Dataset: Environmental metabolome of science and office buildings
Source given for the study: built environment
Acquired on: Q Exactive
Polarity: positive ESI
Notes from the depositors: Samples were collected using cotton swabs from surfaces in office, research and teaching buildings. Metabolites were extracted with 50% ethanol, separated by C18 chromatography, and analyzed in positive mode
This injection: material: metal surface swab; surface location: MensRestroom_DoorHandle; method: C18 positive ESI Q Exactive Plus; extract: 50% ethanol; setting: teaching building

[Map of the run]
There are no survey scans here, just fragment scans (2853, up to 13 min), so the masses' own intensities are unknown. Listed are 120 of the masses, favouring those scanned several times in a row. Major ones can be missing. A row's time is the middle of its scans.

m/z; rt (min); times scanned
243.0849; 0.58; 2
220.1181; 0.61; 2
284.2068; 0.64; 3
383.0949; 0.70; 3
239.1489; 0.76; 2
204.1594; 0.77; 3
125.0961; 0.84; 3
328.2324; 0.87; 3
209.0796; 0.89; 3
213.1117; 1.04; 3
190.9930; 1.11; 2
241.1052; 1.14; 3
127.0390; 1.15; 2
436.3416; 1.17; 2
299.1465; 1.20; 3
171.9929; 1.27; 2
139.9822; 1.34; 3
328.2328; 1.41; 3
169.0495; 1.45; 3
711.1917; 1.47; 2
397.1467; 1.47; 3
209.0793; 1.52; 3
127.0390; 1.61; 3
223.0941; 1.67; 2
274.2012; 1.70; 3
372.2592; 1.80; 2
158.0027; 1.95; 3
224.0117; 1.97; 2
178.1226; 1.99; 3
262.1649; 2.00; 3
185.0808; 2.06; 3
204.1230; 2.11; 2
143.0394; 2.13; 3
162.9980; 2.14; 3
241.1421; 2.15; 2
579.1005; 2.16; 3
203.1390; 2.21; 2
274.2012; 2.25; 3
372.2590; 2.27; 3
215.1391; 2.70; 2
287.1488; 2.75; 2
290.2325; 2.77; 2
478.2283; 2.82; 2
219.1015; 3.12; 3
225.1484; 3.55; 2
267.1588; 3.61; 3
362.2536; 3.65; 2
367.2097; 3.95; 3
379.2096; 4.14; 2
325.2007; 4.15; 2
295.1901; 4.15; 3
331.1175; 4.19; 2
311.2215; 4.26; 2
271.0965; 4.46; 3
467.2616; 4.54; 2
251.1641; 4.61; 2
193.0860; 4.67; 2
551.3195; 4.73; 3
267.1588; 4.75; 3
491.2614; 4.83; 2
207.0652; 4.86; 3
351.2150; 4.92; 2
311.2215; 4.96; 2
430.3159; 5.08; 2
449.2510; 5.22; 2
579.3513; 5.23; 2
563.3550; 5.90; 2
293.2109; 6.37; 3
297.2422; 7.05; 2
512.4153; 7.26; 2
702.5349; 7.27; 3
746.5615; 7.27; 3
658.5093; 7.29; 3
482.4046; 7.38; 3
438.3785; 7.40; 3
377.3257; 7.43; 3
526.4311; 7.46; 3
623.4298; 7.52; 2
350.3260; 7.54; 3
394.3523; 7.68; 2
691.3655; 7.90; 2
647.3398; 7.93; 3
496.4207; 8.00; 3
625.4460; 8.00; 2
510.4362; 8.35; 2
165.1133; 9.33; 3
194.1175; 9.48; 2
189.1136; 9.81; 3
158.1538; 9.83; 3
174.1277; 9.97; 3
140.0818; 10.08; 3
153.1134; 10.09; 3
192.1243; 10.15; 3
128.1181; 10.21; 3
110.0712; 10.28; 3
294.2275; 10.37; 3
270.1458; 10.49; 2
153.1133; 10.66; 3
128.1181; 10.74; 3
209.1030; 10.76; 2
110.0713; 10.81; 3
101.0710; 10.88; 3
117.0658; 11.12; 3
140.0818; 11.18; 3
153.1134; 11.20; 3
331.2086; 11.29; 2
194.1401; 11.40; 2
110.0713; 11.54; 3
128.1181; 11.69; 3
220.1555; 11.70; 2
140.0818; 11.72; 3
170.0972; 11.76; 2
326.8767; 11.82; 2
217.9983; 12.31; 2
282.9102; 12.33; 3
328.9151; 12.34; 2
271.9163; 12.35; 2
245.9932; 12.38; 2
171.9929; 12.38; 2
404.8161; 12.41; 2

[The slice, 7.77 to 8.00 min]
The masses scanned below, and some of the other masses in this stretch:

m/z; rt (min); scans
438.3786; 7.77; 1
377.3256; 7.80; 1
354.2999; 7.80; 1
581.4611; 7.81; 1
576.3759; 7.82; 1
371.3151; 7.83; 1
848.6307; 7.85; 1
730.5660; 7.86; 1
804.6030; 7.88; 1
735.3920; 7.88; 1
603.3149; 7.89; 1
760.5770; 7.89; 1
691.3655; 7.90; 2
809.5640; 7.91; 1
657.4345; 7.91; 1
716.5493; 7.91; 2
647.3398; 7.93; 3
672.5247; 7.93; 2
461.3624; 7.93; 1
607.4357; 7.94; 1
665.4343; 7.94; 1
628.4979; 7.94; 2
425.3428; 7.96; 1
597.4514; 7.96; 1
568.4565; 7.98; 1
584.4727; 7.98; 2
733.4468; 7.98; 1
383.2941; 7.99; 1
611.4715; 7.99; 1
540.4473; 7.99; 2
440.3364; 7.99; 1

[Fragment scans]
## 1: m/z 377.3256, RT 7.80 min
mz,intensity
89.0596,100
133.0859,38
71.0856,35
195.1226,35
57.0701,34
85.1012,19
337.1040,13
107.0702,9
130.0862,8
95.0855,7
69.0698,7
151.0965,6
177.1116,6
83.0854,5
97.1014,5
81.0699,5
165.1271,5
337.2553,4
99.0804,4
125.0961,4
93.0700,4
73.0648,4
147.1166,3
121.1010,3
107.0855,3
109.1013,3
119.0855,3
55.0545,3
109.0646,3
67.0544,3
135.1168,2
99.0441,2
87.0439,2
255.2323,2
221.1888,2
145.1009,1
Tentatively 2-[2-[2-(2-tridecoxyethoxy)ethoxy]ethoxy]ethanol, CCCCCCCCCCCCCOCCOCCOCCOCCO or a related isomer (C21H44O5, [M+H]+). (p = 0.56). Likely class: Organooxygen compounds.
Peak assignments: 57.0701 = C4H9+; 69.0698 = C5H9+; 71.0856 = C5H11+; 81.0699 = C6H9+; 83.0854 = C6H11+; 85.1012 = C6H13+; 95.0855 = C7H11+; 97.1014 = C7H13+; 99.0804 = C6H11O+; 107.0702 = C4H11O3+; 151.0965 = C6H15O4+; 165.1271 = C11H17O+; 195.1226 = C8H19O5+

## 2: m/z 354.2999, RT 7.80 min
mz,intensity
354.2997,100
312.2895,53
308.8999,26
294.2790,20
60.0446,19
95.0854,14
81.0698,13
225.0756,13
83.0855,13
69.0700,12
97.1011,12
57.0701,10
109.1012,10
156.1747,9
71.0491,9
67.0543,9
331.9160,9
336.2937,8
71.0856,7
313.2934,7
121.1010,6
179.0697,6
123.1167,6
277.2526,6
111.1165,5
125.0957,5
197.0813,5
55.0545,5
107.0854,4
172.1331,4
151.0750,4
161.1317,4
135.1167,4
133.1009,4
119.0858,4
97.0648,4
Ion C21H40NO3+, likely [M+H]+ of C21H39NO3; structure open. (p = 0.73).
Peak assignments: 55.0545 = C4H7+; 57.0701 = C4H9+; 60.0446 = C2H6NO+; 67.0543 = C5H7+; 69.0700 = C5H9+; 71.0491 = C4H7O+; 71.0856 = C5H11+; 81.0698 = C6H9+; 83.0855 = C6H11+; 95.0854 = C7H11+; 97.0648 = C6H9O+; 97.1011 = C7H13+; 107.0854 = C8H11+; 109.1012 = C8H13+; 111.1165 = C8H15+; 119.0858 = C9H11+; 121.1010 = C9H13+; 123.1167 = C9H15+; 125.0957 = C8H13O+; 133.1009 = C10H13+; 135.1167 = C10H15+; 151.0750 = C9H11O2+; 156.1747 = C10H22N+; 161.1317 = C12H17+; 172.1331 = C9H18NO2+; 277.2526 = C19H33O+; 294.2790 = C19H36NO+; 312.2895 = C19H38NO2+; 354.2997 = C21H40NO3+ precursor

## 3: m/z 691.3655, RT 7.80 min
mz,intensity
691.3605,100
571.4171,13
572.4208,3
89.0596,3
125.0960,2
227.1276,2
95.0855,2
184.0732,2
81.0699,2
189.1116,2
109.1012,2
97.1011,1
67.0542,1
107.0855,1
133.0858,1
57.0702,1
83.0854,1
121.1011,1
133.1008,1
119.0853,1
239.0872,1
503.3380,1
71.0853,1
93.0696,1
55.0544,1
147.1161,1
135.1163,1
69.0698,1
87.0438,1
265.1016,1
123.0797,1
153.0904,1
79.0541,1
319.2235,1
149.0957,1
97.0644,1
Fragments with one fitting formula: 135.1163 C10H15+, 133.1008 C10H13+, 133.0858 C6H13O3+, 125.0960 C8H13O+, 121.1011 C9H13+, 119.0853 C9H11+, 109.1012 C8H13+, 107.0855 C8H11+, 97.1011 C7H13+, 95.0855 C7H11+, 93.0696 C7H9+, 89.0596 C4H9O2+, 87.0438 C4H7O2+, 83.0854 C6H11+, 81.0699 C6H9+, 79.0541 C6H7+, 71.0853 C5H11+, 69.0698 C5H9+, 67.0542 C5H7+, 57.0702 C4H9+, 55.0544 C4H7+. Possible markers: 89.0596 (polyethylene glycol unit).

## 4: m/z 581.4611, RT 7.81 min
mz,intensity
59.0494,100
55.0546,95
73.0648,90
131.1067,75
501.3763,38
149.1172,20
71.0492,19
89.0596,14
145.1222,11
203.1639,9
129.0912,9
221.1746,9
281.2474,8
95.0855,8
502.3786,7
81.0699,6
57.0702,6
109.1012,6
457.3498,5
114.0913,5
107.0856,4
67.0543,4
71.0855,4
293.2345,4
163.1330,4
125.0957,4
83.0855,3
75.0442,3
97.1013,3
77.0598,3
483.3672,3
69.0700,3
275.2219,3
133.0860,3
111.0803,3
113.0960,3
Best ion formula, uncertain: C31H65O9+. (p = 0.50).
Peak assignments: 55.0546 = C4H7+; 57.0702 = C4H9+; 59.0494 = C3H7O+; 67.0543 = C5H7+; 71.0492 = C4H7O+; 73.0648 = C4H9O+; 81.0699 = C6H9+; 95.0855 = C7H11+; 107.0856 = C8H11+; 109.1012 = C8H13+; 129.0912 = C7H13O2+; 131.1067 = C7H15O2+; 145.1222 = C8H17O2+; 149.1172 = C7H17O3+; 203.1639 = C11H23O3+; 221.1746 = C11H25O4+; 281.2474 = C18H33O2+

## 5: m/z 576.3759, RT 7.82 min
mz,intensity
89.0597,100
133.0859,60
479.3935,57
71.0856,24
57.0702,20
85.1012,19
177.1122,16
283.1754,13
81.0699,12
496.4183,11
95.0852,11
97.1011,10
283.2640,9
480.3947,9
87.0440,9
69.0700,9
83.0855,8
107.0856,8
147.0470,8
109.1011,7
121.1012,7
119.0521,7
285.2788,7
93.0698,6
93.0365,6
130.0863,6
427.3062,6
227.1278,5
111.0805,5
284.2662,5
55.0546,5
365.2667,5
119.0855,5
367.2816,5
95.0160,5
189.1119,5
[M+NH4]+ of C26H54O10S; probably CCCCCCCCCCCCCCOCCOCCOCCOCCOCCOCCOS(=O)(=O)O or a near isomer. (p = 0.72).
Peak assignments: 55.0546 = C4H7+; 57.0702 = C4H9+; 69.0700 = C5H9+; 71.0856 = C5H11+; 81.0699 = C6H9+; 83.0855 = C6H11+; 85.1012 = C6H13+; 87.0440 = C4H7O2+; 89.0597 = C4H9O2+; 93.0365 = C3H9OS+; 93.0698 = C7H9+; 95.0160 = C2H7O2S+; 95.0852 = C7H11+; 97.1011 = C7H13+; 107.0856 = C8H11+; 109.1011 = C8H13+; 111.0805 = C7H11O+; 119.0521 = C5H11OS+; 119.0855 = C9H11+; 121.1012 = C9H13+; 133.0859 = C6H13O3+; 147.0470 = C6H11O2S+; 177.1122 = C8H17O4+; 189.1119 = C9H17O4+; 227.1278 = C12H19O4+; 283.1754 = C12H27O7+; 283.2640 = C18H35O2+; 285.2788 = C18H37O2+; 427.3062 = C24H43O6+; 479.3935 = C26H55O7+

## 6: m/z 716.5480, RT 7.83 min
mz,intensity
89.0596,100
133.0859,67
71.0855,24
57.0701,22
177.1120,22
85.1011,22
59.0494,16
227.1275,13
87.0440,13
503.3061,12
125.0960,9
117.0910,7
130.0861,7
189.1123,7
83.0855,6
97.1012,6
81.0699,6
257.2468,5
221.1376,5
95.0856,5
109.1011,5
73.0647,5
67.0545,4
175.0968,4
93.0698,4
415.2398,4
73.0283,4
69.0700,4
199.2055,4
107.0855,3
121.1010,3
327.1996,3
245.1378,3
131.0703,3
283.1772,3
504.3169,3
Tentatively CCCCCCCCCCCCCCOCCOCCOCCOCCOCCOCCOCCOCCOCCOCCOCCO or a related isomer (C36H74O12, [M+NH4]+). (p = 0.53). Likely class: Organooxygen compounds.
Peak assignments: 57.0701 = C4H9+; 59.0494 = C3H7O+; 67.0545 = C5H7+; 71.0855 = C5H11+; 73.0647 = C4H9O+; 81.0699 = C6H9+; 83.0855 = C6H11+; 85.1011 = C6H13+; 87.0440 = C4H7O2+; 89.0596 = C4H9O2+; 95.0856 = C7H11+; 97.1012 = C7H13+; 109.1011 = C8H13+; 117.0910 = C6H13O2+; 125.0960 = C8H13O+; 133.0859 = C6H13O3+; 177.1120 = C8H17O4+; 189.1123 = C9H17O4+; 221.1376 = C10H21O5+; 227.1275 = C12H19O4+; 257.2468 = C16H33O2+; 503.3061 = C22H47O12+

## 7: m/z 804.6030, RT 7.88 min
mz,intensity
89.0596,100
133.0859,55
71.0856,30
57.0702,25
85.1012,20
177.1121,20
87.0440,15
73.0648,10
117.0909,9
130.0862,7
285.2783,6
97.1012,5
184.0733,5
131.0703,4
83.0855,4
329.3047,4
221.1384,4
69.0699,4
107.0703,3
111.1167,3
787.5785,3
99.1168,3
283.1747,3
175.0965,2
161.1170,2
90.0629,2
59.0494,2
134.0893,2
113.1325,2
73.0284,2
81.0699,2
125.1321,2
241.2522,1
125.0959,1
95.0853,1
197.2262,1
Tentatively CCCCCCCCCCCCCCOCCOCCOCCOCCOCCOCCOCCOCCOCCOCCOCCOCCOCCO or a related isomer (C40H82O14, [M+NH4]+). (p = 0.51). Likely class: Organooxygen compounds.
Peak assignments: 57.0702 = C4H9+; 71.0856 = C5H11+; 73.0648 = C4H9O+; 83.0855 = C6H11+; 85.1012 = C6H13+; 87.0440 = C4H7O2+; 89.0596 = C4H9O2+; 97.1012 = C7H13+; 117.0909 = C6H13O2+; 131.0703 = C6H11O3+; 133.0859 = C6H13O3+; 177.1121 = C8H17O4+; 285.2783 = C18H37O2+

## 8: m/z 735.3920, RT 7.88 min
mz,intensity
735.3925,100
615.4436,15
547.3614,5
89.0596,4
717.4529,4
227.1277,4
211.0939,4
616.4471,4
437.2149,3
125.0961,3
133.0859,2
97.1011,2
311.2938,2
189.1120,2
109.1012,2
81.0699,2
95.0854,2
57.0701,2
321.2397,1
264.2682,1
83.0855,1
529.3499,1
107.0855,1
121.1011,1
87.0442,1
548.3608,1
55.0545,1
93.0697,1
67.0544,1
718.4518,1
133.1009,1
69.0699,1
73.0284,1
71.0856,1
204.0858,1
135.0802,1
Fragments with one fitting formula: 135.0802 C9H11O+, 133.1009 C10H13+, 133.0859 C6H13O3+, 125.0961 C8H13O+, 121.1011 C9H13+, 109.1012 C8H13+, 107.0855 C8H11+, 97.1011 C7H13+, 95.0854 C7H11+, 93.0697 C7H9+, 89.0596 C4H9O2+, 87.0442 C4H7O2+, 83.0855 C6H11+, 81.0699 C6H9+, 73.0284 C3H5O2+, 71.0856 C5H11+, 69.0699 C5H9+, 67.0544 C5H7+, 57.0701 C4H9+, 55.0545 C4H7+. Possible markers: 133.0859 (polyethylene glycol unit), 89.0596 (polyethylene glycol unit).

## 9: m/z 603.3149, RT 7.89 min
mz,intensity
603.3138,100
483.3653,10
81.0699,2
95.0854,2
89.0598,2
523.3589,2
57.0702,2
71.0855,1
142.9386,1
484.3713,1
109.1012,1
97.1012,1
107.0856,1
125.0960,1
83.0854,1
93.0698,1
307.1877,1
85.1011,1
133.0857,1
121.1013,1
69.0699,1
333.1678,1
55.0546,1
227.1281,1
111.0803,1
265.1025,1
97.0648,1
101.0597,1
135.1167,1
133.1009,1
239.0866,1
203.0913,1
Comes out with scan 5, and the two masses fit one molecule, C26H54O10S, as [M+NH4]+ there and [M+2Na-H]+ here. From this scan alone: Precursor loses SO3 to 523.3589. Fragments with one fitting formula: 135.1167 C10H15+, 133.1009 C10H13+, 133.0857 C6H13O3+, 125.0960 C8H13O+, 121.1013 C9H13+, 111.0803 C7H11O+, 109.1012 C8H13+, 107.0856 C8H11+, 101.0597 C5H9O2+, 97.1012 C7H13+, 97.0648 C6H9O+, 95.0854 C7H11+, 93.0698 C7H9+, 89.0598 C4H9O2+, 85.1011 C6H13+, 83.0854 C6H11+, 81.0699 C6H9+, 71.0855 C5H11+, 69.0699 C5H9+, 57.0702 C4H9+, 55.0546 C4H7+. Possible markers: 89.0598 (polyethylene glycol unit).

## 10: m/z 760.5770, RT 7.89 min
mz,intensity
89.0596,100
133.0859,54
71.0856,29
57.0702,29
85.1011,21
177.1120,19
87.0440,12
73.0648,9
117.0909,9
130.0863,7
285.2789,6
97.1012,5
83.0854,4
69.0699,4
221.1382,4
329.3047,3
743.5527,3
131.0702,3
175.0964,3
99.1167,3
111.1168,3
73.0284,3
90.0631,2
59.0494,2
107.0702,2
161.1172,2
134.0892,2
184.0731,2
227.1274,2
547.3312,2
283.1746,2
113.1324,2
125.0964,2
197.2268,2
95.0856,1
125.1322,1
Tentatively CCCCCCCCCCCCCCOCCOCCOCCOCCOCCOCCOCCOCCOCCOCCOCCOCCO or a related isomer (C38H78O13, [M+NH4]+). (p = 0.53). Likely class: Organooxygen compounds.
Peak assignments: 57.0702 = C4H9+; 69.0699 = C5H9+; 71.0856 = C5H11+; 73.0648 = C4H9O+; 83.0854 = C6H11+; 85.1011 = C6H13+; 87.0440 = C4H7O2+; 89.0596 = C4H9O2+; 97.1012 = C7H13+; 117.0909 = C6H13O2+; 133.0859 = C6H13O3+; 177.1120 = C8H17O4+; 285.2789 = C18H37O2+

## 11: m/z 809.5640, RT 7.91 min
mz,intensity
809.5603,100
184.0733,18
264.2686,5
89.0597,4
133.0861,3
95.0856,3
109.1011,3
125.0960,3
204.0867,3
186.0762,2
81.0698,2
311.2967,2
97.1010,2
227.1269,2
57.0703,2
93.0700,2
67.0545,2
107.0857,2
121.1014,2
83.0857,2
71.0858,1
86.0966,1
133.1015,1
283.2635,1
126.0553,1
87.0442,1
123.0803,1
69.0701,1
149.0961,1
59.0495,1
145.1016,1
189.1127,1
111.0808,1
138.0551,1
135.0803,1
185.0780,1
Best ion formula, uncertain: C41H82N2O11P+. The call may need more than this one scan. (p = 0.53).
Peak assignments: 57.0703 = C4H9+; 59.0495 = C3H7O+; 67.0545 = C5H7+; 69.0701 = C5H9+; 71.0858 = C5H11+; 81.0698 = C6H9+; 83.0857 = C6H11+; 86.0966 = C5H12N+; 87.0442 = C4H7O2+; 93.0700 = C7H9+; 95.0856 = C7H11+; 97.1010 = C7H13+; 107.0857 = C8H11+; 109.1011 = C8H13+; 111.0808 = C7H11O+; 121.1014 = C9H13+; 123.0803 = C8H11O+; 125.0960 = C8H13O+; 126.0553 = C6H8NO2+; 133.1015 = C10H13+; 135.0803 = C9H11O+; 138.0551 = C7H8NO2+; 145.1016 = C11H13+; 149.0961 = C10H13O+; 184.0733 = C5H15NO4P+; 189.1127 = C9H17O4+; 204.0867 = C8H14NO5+; 227.1269 = C12H19O4+; 264.2686 = C18H34N+; 283.2635 = C18H35O2+; 809.5603 = C41H82N2O11P+ precursor
Ranked candidates for C41H81N2O11P [M+H]+: CCCCCCCCCCCCCCC(=O)OCC(COP(=O)(O)OCC(O)COC(=O)C(N)CCCCN)OC(=O)CCCCCCCCCCCCC: 13%; CCCCCCCCCCCCCCC(=O)OC(COC(=O)CCCCCCCCCCCCC)COP(=O)(O)OCC(O)COC(=O)C(N)CCCCN (in silico): 6%; none of these: 81%

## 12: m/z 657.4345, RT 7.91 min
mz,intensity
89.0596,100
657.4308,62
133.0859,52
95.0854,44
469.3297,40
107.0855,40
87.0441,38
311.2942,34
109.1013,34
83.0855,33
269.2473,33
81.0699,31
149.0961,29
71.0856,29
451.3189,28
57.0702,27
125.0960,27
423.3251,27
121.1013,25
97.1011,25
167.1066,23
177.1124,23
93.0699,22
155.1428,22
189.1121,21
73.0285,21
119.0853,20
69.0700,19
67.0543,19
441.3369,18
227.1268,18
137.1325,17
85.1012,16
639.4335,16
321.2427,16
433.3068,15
Fragments with one fitting formula: 155.1428 C10H19O+, 149.0961 C10H13O+, 137.1325 C10H17+, 133.0859 C6H13O3+, 125.0960 C8H13O+, 121.1013 C9H13+, 119.0853 C9H11+, 109.1013 C8H13+, 107.0855 C8H11+, 97.1011 C7H13+, 95.0854 C7H11+, 93.0699 C7H9+, 89.0596 C4H9O2+, 87.0441 C4H7O2+, 85.1012 C6H13+, 83.0855 C6H11+, 81.0699 C6H9+, 73.0285 C3H5O2+, 71.0856 C5H11+, 69.0700 C5H9+, 67.0543 C5H7+, 57.0702 C4H9+. Possible markers: 133.0859 (polyethylene glycol unit), 89.0596 (polyethylene glycol unit). Ranked ion formulas (unconfirmed): C39H61O8+ 0.37.

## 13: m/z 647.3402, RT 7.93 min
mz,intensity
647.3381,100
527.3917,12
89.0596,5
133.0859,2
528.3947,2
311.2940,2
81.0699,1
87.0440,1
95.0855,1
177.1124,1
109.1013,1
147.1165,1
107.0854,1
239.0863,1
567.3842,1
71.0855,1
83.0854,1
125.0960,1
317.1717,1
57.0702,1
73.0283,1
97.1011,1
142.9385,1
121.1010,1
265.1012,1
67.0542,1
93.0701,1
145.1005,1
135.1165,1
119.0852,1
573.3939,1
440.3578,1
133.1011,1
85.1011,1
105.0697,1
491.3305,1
Fragments with one fitting formula: 147.1165 C11H15+, 145.1005 C11H13+, 135.1165 C10H15+, 133.0859 C6H13O3+, 125.0960 C8H13O+, 121.1010 C9H13+, 119.0852 C9H11+, 109.1013 C8H13+, 107.0854 C8H11+, 97.1011 C7H13+, 95.0855 C7H11+, 93.0701 C7H9+, 89.0596 C4H9O2+, 87.0440 C4H7O2+, 83.0854 C6H11+, 81.0699 C6H9+, 73.0283 C3H5O2+, 71.0855 C5H11+, 67.0542 C5H7+, 57.0702 C4H9+. Possible markers: 133.0859 (polyethylene glycol unit), 89.0596 (polyethylene glycol unit).

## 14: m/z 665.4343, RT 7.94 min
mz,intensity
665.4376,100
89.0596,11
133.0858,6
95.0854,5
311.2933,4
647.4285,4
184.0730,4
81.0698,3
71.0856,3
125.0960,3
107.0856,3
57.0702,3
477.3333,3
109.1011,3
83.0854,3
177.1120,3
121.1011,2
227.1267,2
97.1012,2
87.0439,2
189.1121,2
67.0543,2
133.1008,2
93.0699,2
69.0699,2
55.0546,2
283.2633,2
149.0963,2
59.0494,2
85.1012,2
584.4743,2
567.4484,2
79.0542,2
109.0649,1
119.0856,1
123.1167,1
Fragments with one fitting formula: 149.0963 C10H13O+, 133.1008 C10H13+, 133.0858 C6H13O3+, 125.0960 C8H13O+, 123.1167 C9H15+, 121.1011 C9H13+, 119.0856 C9H11+, 109.1011 C8H13+, 109.0649 C7H9O+, 107.0856 C8H11+, 97.1012 C7H13+, 95.0854 C7H11+, 93.0699 C7H9+, 89.0596 C4H9O2+, 87.0439 C4H7O2+, 85.1012 C6H13+, 83.0854 C6H11+, 81.0698 C6H9+, 79.0542 C6H7+, 71.0856 C5H11+, 69.0699 C5H9+, 67.0543 C5H7+, 59.0494 C3H7O+, 57.0702 C4H9+, 55.0546 C4H7+. Possible markers: 133.0858 (polyethylene glycol unit), 89.0596 (polyethylene glycol unit).

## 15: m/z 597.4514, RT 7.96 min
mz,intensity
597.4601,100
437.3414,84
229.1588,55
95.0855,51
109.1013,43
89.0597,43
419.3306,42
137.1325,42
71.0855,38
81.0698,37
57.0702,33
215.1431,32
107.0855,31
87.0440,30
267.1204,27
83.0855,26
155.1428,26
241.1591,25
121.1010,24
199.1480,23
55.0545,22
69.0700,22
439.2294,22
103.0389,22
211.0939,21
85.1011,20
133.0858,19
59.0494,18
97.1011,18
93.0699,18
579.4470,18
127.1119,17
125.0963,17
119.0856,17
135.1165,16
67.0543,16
Fragments with one fitting formula: 155.1428 C10H19O+, 137.1325 C10H17+, 135.1165 C10H15+, 133.0858 C6H13O3+, 127.1119 C8H15O+, 125.0963 C8H13O+, 121.1010 C9H13+, 119.0856 C9H11+, 109.1013 C8H13+, 107.0855 C8H11+, 103.0389 C4H7O3+, 97.1011 C7H13+, 95.0855 C7H11+, 93.0699 C7H9+, 89.0597 C4H9O2+, 87.0440 C4H7O2+, 85.1011 C6H13+, 83.0855 C6H11+, 81.0698 C6H9+, 71.0855 C5H11+, 69.0700 C5H9+, 67.0543 C5H7+, 59.0494 C3H7O+, 57.0702 C4H9+, 55.0545 C4H7+. Possible markers: 133.0858 (polyethylene glycol unit), 89.0597 (polyethylene glycol unit).

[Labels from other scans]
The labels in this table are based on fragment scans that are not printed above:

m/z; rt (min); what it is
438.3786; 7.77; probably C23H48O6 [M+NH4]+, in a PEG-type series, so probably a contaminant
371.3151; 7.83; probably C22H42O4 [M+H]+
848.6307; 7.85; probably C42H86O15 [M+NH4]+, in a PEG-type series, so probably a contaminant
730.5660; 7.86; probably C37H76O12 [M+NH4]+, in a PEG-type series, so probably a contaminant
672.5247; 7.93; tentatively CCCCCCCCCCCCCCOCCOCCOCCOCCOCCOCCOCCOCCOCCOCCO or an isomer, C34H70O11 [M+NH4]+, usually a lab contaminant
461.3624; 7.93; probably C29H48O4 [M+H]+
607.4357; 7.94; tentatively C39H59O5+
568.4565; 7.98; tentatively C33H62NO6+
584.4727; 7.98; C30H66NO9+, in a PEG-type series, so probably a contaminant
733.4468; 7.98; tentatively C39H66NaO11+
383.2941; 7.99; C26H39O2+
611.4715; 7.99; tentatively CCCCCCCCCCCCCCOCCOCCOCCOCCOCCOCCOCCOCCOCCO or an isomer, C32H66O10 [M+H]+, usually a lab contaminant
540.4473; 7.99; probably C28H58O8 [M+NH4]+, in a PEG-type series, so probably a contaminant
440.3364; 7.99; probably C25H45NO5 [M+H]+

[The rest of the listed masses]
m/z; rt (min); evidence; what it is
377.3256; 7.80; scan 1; tentatively 2-[2-[2-(2-tridecoxyethoxy)ethoxy]ethoxy]ethanol or an isomer, C21H44O5 [M+H]+, usually a lab contaminant
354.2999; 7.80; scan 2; probably C21H39NO3 [M+H]+
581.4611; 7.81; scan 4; tentatively C31H65O9+
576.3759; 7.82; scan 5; likely CCCCCCCCCCCCCCOCCOCCOCCOCCOCCOCCOS(=O)(=O)O or an isomer, C26H54O10S [M+NH4]+, usually a lab contaminant
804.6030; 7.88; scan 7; tentatively CCCCCCCCCCCCCCOCCOCCOCCOCCOCCOCCOCCOCCOCCOCCOCCOCCOCCO or an isomer, C40H82O14 [M+NH4]+, usually a lab contaminant
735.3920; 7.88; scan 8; unknown
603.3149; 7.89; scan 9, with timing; probably [M+2Na-H]+ of the molecule that gives 576.3759 (likely CCCCCCCCCCCCCCOCCOCCOCCOCCOCCOCCOS(=O)(=O)O or an isomer), usually a lab contaminant
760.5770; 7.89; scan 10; tentatively CCCCCCCCCCCCCCOCCOCCOCCOCCOCCOCCOCCOCCOCCOCCOCCOCCO or an isomer, C38H78O13 [M+NH4]+, usually a lab contaminant
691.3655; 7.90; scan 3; unknown
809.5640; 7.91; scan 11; tentatively C41H82N2O11P+
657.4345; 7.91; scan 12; unknown
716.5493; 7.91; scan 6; tentatively CCCCCCCCCCCCCCOCCOCCOCCOCCOCCOCCOCCOCCOCCOCCOCCO or an isomer, C36H74O12 [M+NH4]+, usually a lab contaminant
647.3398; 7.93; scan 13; unknown
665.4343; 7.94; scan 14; unknown
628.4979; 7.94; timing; probably [M+NH4]+ of the molecule that gives 611.4715 (tentatively CCCCCCCCCCCCCCOCCOCCOCCOCCOCCOCCOCCOCCOCCO or an isomer), usually a lab contaminant
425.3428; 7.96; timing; probably [M+H-2H2O]+ of the molecule that gives 461.3624 (C29H48O4)
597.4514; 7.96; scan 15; unknown

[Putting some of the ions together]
- At 7.82 min, 2 masses probably come from one molecule, likely CCCCCCCCCCCCCCOCCOCCOCCOCCOCCOCCOS(=O)(=O)O or an isomer (C26H54O10S), usually a lab contaminant: 576.3759 [M+NH4]+ and 603.3149 [M+2Na-H]+.
- At 7.93 min, 2 masses probably come from one molecule, C29H48O4: 461.3624 [M+H]+ and 425.3428 [M+H-2H2O]+.
- At 7.99 min, 2 masses probably come from one molecule, tentatively CCCCCCCCCCCCCCOCCOCCOCCOCCOCCOCCOCCOCCOCCO or an isomer (C32H66O10), usually a lab contaminant: 611.4715 [M+H]+ and 628.4979 [M+NH4]+.